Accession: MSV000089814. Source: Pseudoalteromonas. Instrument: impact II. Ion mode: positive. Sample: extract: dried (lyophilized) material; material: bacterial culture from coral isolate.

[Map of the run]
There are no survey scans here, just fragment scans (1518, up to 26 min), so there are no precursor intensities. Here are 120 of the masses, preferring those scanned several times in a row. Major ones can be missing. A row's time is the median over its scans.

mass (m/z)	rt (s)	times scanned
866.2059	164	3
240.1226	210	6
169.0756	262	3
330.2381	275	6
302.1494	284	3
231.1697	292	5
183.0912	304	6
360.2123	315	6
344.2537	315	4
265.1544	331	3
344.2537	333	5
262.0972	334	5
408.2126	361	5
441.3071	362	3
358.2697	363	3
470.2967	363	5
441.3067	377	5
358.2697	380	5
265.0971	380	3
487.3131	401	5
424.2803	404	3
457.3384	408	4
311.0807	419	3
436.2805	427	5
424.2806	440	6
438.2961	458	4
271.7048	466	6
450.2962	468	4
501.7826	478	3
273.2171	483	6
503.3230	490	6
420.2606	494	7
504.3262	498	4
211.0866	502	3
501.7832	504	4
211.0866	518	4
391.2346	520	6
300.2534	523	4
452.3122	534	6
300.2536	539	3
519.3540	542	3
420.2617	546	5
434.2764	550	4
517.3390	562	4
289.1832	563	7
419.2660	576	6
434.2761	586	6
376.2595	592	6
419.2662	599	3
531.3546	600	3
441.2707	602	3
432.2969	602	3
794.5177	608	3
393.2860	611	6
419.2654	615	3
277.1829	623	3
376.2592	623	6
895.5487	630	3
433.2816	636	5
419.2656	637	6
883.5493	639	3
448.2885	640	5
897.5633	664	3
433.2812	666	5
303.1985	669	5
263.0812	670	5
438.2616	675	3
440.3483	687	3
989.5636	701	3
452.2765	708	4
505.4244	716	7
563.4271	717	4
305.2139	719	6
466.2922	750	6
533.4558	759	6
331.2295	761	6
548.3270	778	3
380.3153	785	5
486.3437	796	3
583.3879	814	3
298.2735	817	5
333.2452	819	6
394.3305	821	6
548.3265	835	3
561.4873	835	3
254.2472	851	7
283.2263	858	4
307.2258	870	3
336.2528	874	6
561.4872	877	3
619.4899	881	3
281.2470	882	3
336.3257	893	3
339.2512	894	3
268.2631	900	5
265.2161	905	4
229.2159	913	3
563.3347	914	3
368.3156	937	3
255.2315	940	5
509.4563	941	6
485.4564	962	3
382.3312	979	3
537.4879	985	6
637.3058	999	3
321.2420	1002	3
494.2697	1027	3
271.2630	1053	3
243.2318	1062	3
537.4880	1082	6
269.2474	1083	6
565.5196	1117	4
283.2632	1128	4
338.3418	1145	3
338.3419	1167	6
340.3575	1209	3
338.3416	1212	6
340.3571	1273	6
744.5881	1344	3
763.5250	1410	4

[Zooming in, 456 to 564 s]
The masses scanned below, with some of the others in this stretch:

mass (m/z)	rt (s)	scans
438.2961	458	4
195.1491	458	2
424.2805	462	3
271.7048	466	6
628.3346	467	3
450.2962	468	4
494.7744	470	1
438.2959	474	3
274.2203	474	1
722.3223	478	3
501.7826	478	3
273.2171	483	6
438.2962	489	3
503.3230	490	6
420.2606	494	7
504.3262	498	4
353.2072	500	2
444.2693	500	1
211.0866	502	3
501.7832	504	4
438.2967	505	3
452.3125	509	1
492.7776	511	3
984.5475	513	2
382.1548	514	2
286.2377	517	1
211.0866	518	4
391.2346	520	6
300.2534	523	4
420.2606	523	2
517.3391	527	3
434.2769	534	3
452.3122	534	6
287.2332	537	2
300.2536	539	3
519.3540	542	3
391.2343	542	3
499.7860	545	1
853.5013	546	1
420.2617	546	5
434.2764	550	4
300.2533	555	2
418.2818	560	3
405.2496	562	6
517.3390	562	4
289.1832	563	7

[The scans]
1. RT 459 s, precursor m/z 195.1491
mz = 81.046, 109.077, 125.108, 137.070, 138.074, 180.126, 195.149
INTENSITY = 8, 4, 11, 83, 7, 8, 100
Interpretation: The ion is C11H19N2O+. Confidence 1.00.
Peaks:
  81.046: C4H5N2+
  109.077: C6H9N2+ (loss of C5H10O)
  125.108: C7H13N2+ (loss of C4H6O)
  137.070: C7H9N2O+ (loss of C4H10)
  195.149: precursor

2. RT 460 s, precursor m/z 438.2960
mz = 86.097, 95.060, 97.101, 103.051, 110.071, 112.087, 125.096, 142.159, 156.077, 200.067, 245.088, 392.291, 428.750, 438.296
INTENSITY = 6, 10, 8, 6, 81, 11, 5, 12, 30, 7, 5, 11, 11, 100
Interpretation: C23H40N3O5+; most likely C23H39N3O5 as [M+H]+. No structure assigned. Confidence 0.91. Class: Carboxylic acids and derivatives.
Peaks:
  86.097: C5H12N+
  95.060: C5H7N2+
  97.101: C7H13+
  103.051: C3H7N2O2+
  110.071: C5H8N3+
  112.087: C5H10N3+
  125.096: C8H13O+
  142.159: C9H20N+
  156.077: C6H10N3O2+
  200.067: C7H10N3O4+
  392.291: C22H38N3O3+ (loss of CH2O2)
  438.296: precursor
Candidates for C23H39N3O5 [M+H]+, with the chance of each:
  O=C(O)CCCCCCCCCCCCCCCC(=O)NC(Cc1cnc[nH]1)C(=O)O (in silico) (0.12)
  CCCCCCCCOC(=O)CCCCCCCC(=O)NC(Cc1cnc[nH]1)C(=O)O (in silico) (0.04)
  other (0.84)

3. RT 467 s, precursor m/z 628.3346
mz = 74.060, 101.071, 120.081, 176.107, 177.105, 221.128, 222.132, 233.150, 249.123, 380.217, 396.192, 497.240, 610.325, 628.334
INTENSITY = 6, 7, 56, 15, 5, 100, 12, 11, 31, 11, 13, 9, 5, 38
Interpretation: C32H46N5O8+; most likely C32H45N5O8 as [M+H]+. No structure assigned. Confidence 0.99. Class: Carboxylic acids and derivatives.
Peaks:
  74.060: C3H8NO+
  101.071: C4H9N2O+
  120.081: C8H10N+
  176.107: C11H14NO+
  221.128: C12H17N2O2+
  233.150: C10H21N2O4+
  249.123: C13H17N2O3+
  380.217: C19H30N3O5+
  396.192: C22H26N3O4+
  497.240: C26H33N4O6+
  610.325: C32H44N5O7+ (loss of H2O)
  628.334: precursor
Candidates for C32H45N5O8 [M+H]+, with the chance of each:
  CC(C)CC(NC(=O)C(NC(=O)C(Cc1ccccc1)NC(=O)C(Cc1ccccc1)NC(=O)C(N)C(C)O)C(C)O)C(=O)O (in silico) (0.09)
  CCC(C)C(NC(=O)C(NC(=O)C(Cc1ccccc1)NC(=O)C(Cc1ccccc1)NC(=O)C(N)C(C)O)C(C)O)C(=O)O (in silico) (0.08)
  other (0.83)

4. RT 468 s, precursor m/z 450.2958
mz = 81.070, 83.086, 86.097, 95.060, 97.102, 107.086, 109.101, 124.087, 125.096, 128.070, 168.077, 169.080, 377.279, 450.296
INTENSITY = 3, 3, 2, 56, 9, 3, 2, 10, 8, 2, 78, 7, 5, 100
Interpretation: Candidate ion formulas, none certain: C24H40N3O5+, score 0.74. The first would be C24H39N3O5 as [M+H]+. Assuming C24H40N3O5+: fragments: 377.279 C22H37N2O3+, 168.077 C7H10N3O2+, 125.096 C8H13O+, 124.087 C6H10N3+, 107.086 C8H11+, 97.102 C7H13+, 95.060 C5H7N2+.

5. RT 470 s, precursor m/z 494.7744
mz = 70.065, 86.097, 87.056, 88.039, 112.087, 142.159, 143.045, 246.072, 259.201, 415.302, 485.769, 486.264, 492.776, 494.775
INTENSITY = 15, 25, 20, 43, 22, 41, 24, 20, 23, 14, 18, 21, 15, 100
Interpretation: Low-mass fragments fit 143.045 C5H7N2O3+, 142.159 C9H20N+, 88.039 C3H6NO2+, 87.056 C3H7N2O+, 86.097 C5H12N+, 70.065 C4H8N+.

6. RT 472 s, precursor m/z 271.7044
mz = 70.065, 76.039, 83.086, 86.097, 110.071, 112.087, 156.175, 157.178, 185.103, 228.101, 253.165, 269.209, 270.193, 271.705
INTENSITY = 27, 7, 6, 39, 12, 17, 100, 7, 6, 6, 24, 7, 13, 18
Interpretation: Low-mass fragments fit 70.065 C4H8N+.

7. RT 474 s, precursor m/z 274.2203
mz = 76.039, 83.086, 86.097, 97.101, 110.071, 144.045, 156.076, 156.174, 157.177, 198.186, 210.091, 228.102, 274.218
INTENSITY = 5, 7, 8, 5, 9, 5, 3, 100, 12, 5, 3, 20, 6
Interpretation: C14H29N2O3+; most likely C14H28N2O3 as [M+H]+. No structure assigned. Confidence 0.88. Class: Carboxylic acids and derivatives. The selected precursor is its M+1 isotope peak.

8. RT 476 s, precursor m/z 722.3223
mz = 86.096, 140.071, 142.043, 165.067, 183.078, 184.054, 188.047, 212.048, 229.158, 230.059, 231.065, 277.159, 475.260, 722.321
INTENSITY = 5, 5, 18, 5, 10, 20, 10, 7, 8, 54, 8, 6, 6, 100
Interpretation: Low-mass fragments fit 140.071 C7H10NO2+, 86.096 C5H12N+.

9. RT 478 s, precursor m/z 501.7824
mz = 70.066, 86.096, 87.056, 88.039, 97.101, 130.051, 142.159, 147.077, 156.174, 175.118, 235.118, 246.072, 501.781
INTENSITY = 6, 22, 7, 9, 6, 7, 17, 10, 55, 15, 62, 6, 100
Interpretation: Low-mass fragments fit 156.174 C10H22N+, 147.077 C5H11N2O3+, 142.159 C9H20N+, 97.101 C7H13+, 88.039 C3H6NO2+, 86.096 C5H12N+.

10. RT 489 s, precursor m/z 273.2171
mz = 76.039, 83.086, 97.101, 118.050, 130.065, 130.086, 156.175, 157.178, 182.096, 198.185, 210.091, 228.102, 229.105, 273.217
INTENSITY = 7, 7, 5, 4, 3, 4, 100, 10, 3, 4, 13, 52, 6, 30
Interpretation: C14H29N2O3+; most likely C14H28N2O3 as [M+H]+. No structure assigned. Confidence 0.96. Class: Carboxylic acids and derivatives.
Peaks:
  76.039: C2H6NO2+
  83.086: C6H11+
  97.101: C7H13+
  130.086: C6H12NO2+
  156.175: C10H22N+
  273.217: precursor
Candidates for C14H28N2O3 [M+H]+, with the chance of each:
  CCCCCCCCCC(N)CC(=O)NCC(=O)O (in silico) (0.20)
  other (0.80)

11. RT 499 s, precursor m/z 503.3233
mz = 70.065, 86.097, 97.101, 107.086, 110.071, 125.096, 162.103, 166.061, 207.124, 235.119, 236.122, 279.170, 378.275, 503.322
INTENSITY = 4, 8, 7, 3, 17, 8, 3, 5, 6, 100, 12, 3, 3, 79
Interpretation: Low-mass fragments fit 125.096 C8H13O+, 110.071 C5H8N3+, 97.101 C7H13+, 86.097 C5H12N+. Candidate ion formulas, none certain: C27H43N4O5+, score 0.16.

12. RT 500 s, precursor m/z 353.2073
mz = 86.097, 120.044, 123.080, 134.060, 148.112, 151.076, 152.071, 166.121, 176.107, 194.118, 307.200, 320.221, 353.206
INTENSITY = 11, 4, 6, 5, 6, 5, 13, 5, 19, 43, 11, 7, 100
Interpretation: C18H29N2O5+; most likely C18H28N2O5 as [M+H]+. No structure assigned. Confidence 0.82. Class: Carboxylic acids and derivatives.
Peaks:
  86.097: C5H12N+
  120.044: C7H6NO+
  123.080: C8H11O+
  134.060: C8H8NO+
  148.112: C10H14N+
  151.076: C9H11O2+
  152.071: C8H10NO2+
  176.107: C11H14NO+
  194.118: C11H16NO2+
  353.206: precursor

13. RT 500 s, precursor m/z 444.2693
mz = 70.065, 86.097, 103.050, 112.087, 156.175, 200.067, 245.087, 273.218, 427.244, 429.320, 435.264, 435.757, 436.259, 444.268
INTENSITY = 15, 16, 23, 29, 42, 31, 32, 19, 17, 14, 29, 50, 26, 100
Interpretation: Low-mass fragments fit 156.175 C10H22N+, 112.087 C5H10N3+, 103.050 C3H7N2O2+, 86.097 C5H12N+, 70.065 C4H8N+.

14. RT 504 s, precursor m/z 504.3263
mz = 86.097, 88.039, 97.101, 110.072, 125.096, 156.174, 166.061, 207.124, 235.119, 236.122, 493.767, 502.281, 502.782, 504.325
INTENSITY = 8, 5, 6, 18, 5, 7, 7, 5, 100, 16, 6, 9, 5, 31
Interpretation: Low-mass fragments fit 156.174 C10H22N+, 125.096 C8H13O+, 97.101 C7H13+, 86.097 C5H12N+.

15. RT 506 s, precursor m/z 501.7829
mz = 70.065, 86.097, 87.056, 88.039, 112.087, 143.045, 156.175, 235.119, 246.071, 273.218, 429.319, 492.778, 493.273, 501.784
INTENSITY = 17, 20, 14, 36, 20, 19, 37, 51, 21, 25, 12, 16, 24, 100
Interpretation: Low-mass fragments fit 156.175 C10H22N+, 143.045 C5H7N2O3+, 112.087 C5H10N3+, 88.039 C3H6NO2+, 87.056 C3H7N2O+, 86.097 C5H12N+, 70.065 C4H8N+.

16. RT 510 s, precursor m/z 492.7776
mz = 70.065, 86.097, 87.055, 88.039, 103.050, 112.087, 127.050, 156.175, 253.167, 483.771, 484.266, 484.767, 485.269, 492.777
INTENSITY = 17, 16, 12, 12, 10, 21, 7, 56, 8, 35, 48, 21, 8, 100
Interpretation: Low-mass fragments fit 156.175 C10H22N+, 127.050 C5H7N2O2+, 112.087 C5H10N3+, 103.050 C3H7N2O2+, 88.039 C3H6NO2+, 87.055 C3H7N2O+, 86.097 C5H12N+, 70.065 C4H8N+.

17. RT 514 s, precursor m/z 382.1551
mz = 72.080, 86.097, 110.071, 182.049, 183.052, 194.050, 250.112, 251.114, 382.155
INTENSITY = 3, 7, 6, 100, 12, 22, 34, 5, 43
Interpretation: [M+H]+ of C16H23N5O4S, probably CSc1nc(NCC=C(C)C)c2ncn(C3OC(CO)C(O)C3O)c2n1. Confidence 0.76. Class: Purine nucleosides.
Peaks:
  86.097: C5H12N+ from *NCC=C(C)C
  110.071: C5H8N3+
  182.049: C6H8N5S+
  194.050: C7H8N5S+
  250.112: C11H16N5S+ from *n1cnc2c(NCC=C(C)C)nc(SC)nc21
  382.155: precursor
Candidates for C16H23N5O4S [M+H]+, with the chance of each:
  CSc1nc(NCC=C(C)C)c2ncn(C3OC(CO)C(O)C3O)c2n1 (0.76)
  other (0.24)

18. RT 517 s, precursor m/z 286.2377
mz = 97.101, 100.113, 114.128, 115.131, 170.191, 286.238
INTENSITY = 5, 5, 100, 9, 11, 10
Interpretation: C16H32NO3+; most likely C16H31NO3 as [M+H]+. No structure assigned. Confidence 0.77.
Peaks:
  97.101: C7H13+
  100.113: C6H14N+
  114.128: C7H16N+
  170.191: C11H24N+
  286.238: precursor
Candidates for C16H31NO3 [M+H]+, with the chance of each:
  2-(octanoylamino)octanoic acid, CCCCCCCC(=O)NC(CCCCCC)C(=O)O (0.36)
  other (0.64)

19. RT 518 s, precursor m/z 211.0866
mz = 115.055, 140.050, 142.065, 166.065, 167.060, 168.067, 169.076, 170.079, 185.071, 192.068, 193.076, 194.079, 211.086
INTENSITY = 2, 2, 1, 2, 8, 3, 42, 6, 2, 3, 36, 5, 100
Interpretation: 1-acetyl beta carboline, C13H10N2O, [M+H]+, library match (level 2). SMILES CC(=O)c1nccc2c1[nH]c1ccccc12 Regioisomers cannot be ruled out by MS2. (Alkaloids and derivatives / Harmala alkaloids).
Peaks:
  166.065: C12H8N+ (loss of CH3NO)
  167.060: C11H7N2+ (loss of C2H4O)
  169.076: C11H9N2+ (loss of C2H2O)
  185.071: C11H9N2O+ (loss of C2H2)
  193.076: C13H9N2+ (loss of H2O)
  211.086: precursor

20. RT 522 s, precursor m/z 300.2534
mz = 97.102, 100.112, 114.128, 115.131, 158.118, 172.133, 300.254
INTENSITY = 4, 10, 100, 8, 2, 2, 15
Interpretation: The ion is C17H34NO3+. Confidence 0.98.
Peaks:
  100.112: C6H14N+
  114.128: C7H16N+
  300.254: precursor

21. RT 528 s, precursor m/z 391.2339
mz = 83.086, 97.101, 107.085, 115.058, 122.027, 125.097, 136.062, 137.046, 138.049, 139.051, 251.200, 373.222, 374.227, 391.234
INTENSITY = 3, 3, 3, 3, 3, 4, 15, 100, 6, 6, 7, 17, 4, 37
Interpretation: Precursor loses H2O to 373.222. Low-mass fragments fit 137.046 C5H5N4O+, 136.062 C5H6N5+. Candidate ion formulas, none certain: C20H31N4O4+, score 0.22.

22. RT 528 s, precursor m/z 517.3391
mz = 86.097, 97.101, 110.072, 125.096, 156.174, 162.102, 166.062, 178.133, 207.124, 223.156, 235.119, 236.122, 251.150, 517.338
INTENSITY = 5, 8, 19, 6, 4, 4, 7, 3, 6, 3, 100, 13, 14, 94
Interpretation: Low-mass fragments fit 125.096 C8H13O+, 97.101 C7H13+, 86.097 C5H12N+.

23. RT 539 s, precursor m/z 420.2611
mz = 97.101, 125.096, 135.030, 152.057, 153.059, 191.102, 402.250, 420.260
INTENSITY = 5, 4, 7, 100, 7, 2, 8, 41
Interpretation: C21H34N5O4+; most likely C21H33N5O4 as [M+H]+. No structure assigned. Confidence 0.92. Class: Imidazopyrimidines.
Peaks:
  97.101: C7H13+
  135.030: C5H3N4O+
  152.057: C5H6N5O+
  402.250: C21H32N5O3+ (loss of H2O)
  420.260: precursor
Candidates for C21H33N5O4 [M+H]+, with the chance of each:
  O=C(O)CCCCCCCCCCCCCCC(=O)Nc1nc2[nH]cnc2c(=O)[nH]1 (in silico) (0.23)
  other (0.77)

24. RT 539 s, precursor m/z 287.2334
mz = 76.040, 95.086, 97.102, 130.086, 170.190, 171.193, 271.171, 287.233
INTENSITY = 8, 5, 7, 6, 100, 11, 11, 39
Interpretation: C15H31N2O3+; most likely C15H30N2O3 as [M+H]+. No structure assigned. Confidence 0.98. Class: Carboxylic acids and derivatives.
Peaks:
  76.040: C2H6NO2+
  95.086: C7H11+
  97.102: C7H13+
  130.086: C6H12NO2+
  170.190: C11H24N+
  287.233: precursor
Candidates for C15H30N2O3 [M+H]+, with the chance of each:
  CCCCCCCCCCNCCC(=O)NCC(=O)O (in silico) (0.15)
  other (0.85)

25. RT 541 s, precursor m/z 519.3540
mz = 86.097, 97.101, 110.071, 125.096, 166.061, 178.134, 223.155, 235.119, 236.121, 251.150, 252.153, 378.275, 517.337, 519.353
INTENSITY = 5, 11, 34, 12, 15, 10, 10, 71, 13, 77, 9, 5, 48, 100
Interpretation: Low-mass fragments fit 125.096 C8H13O+, 110.071 C5H8N3+, 97.101 C7H13+.

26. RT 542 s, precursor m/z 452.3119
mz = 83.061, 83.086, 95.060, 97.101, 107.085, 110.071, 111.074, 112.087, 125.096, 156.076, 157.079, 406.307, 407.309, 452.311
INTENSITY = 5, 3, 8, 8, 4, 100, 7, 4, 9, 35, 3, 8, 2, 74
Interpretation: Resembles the [M+H]+ spectrum of FA 18:2 amide of histidine (m/z 418.3064); the precursor differs by +H2O2. So [M+H]+ of C24H41N3O5. Probably two hydroxyls across a double bond; the site is not known. Treat the relationship as a lead only.
Peaks:
  83.061: C4H7N2+
  95.060: C5H7N2+
  110.071: C5H8N3+
  112.087: C5H10N3+
  156.076: C6H10N3O2+
  406.307: C23H40N3O3+ (loss of CH2O2)
  452.311: precursor

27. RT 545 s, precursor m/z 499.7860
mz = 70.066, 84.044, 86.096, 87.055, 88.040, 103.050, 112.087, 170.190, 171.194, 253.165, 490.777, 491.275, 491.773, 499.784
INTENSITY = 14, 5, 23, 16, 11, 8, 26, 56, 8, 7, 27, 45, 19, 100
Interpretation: Low-mass fragments fit 170.190 C11H24N+, 112.087 C5H10N3+, 103.050 C3H7N2O2+, 88.040 C3H6NO2+, 87.055 C3H7N2O+, 86.096 C5H12N+, 84.044 C4H6NO+.

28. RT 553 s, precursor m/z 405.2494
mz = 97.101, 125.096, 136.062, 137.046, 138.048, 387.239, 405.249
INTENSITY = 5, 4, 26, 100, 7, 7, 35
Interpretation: C21H33N4O4+; most likely C21H32N4O4 as [M+H]+. No structure assigned. This scan alone may not settle the call. Confidence 0.75.
Peaks:
  97.101: C7H13+
  137.046: C5H5N4O+
  387.239: C21H31N4O3+ (loss of H2O)
  405.249: precursor

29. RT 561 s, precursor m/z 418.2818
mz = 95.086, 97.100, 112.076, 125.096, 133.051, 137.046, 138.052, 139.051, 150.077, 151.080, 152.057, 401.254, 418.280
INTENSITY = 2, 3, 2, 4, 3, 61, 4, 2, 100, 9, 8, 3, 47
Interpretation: Low-mass fragments fit 150.077 C6H8N5+, 137.046 C5H5N4O+.

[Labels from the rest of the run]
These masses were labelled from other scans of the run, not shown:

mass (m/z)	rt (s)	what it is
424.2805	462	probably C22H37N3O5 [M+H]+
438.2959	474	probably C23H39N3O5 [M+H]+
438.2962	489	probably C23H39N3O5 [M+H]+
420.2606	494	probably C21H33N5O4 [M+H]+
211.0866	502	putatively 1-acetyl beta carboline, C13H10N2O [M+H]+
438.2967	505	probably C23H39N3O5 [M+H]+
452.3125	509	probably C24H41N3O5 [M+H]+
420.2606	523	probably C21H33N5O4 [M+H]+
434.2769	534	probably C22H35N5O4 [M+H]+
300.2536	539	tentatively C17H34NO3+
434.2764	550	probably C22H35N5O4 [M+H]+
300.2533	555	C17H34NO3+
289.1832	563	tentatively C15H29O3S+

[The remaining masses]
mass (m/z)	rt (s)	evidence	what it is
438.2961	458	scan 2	probably C23H39N3O5 [M+H]+
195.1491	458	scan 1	C11H19N2O+
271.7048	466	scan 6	unassigned
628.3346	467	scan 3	probably C32H45N5O8 [M+H]+
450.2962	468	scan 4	unassigned
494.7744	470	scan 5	unassigned
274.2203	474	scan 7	perhaps an isotope peak of C14H29N2O3+
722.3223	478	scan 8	unassigned
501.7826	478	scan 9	unassigned
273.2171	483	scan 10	probably C14H28N2O3 [M+H]+
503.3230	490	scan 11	unassigned
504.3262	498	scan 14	unassigned
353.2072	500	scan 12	probably C18H28N2O5 [M+H]+
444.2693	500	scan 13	unassigned
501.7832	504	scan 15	unassigned
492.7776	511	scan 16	unassigned
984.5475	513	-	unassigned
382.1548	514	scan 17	likely CSc1nc(NCC=C(C)C)c2ncn(C3OC(CO)C(O)C3O)c2n1, C16H23N5O4S [M+H]+
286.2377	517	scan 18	probably C16H31NO3 [M+H]+
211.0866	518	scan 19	putatively 1-acetyl beta carboline, C13H10N2O [M+H]+
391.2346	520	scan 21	unassigned
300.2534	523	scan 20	C17H34NO3+
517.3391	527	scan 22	unassigned
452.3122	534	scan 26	probably C24H41N3O5 [M+H]+
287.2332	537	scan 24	probably C15H30N2O3 [M+H]+
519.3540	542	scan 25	unassigned
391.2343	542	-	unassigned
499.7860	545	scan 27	unassigned
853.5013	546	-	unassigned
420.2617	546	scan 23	probably C21H33N5O4 [M+H]+
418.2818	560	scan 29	unassigned
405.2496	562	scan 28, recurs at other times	probably C21H32N4O4 [M+H]+ (perhaps background, or a peak's tail)
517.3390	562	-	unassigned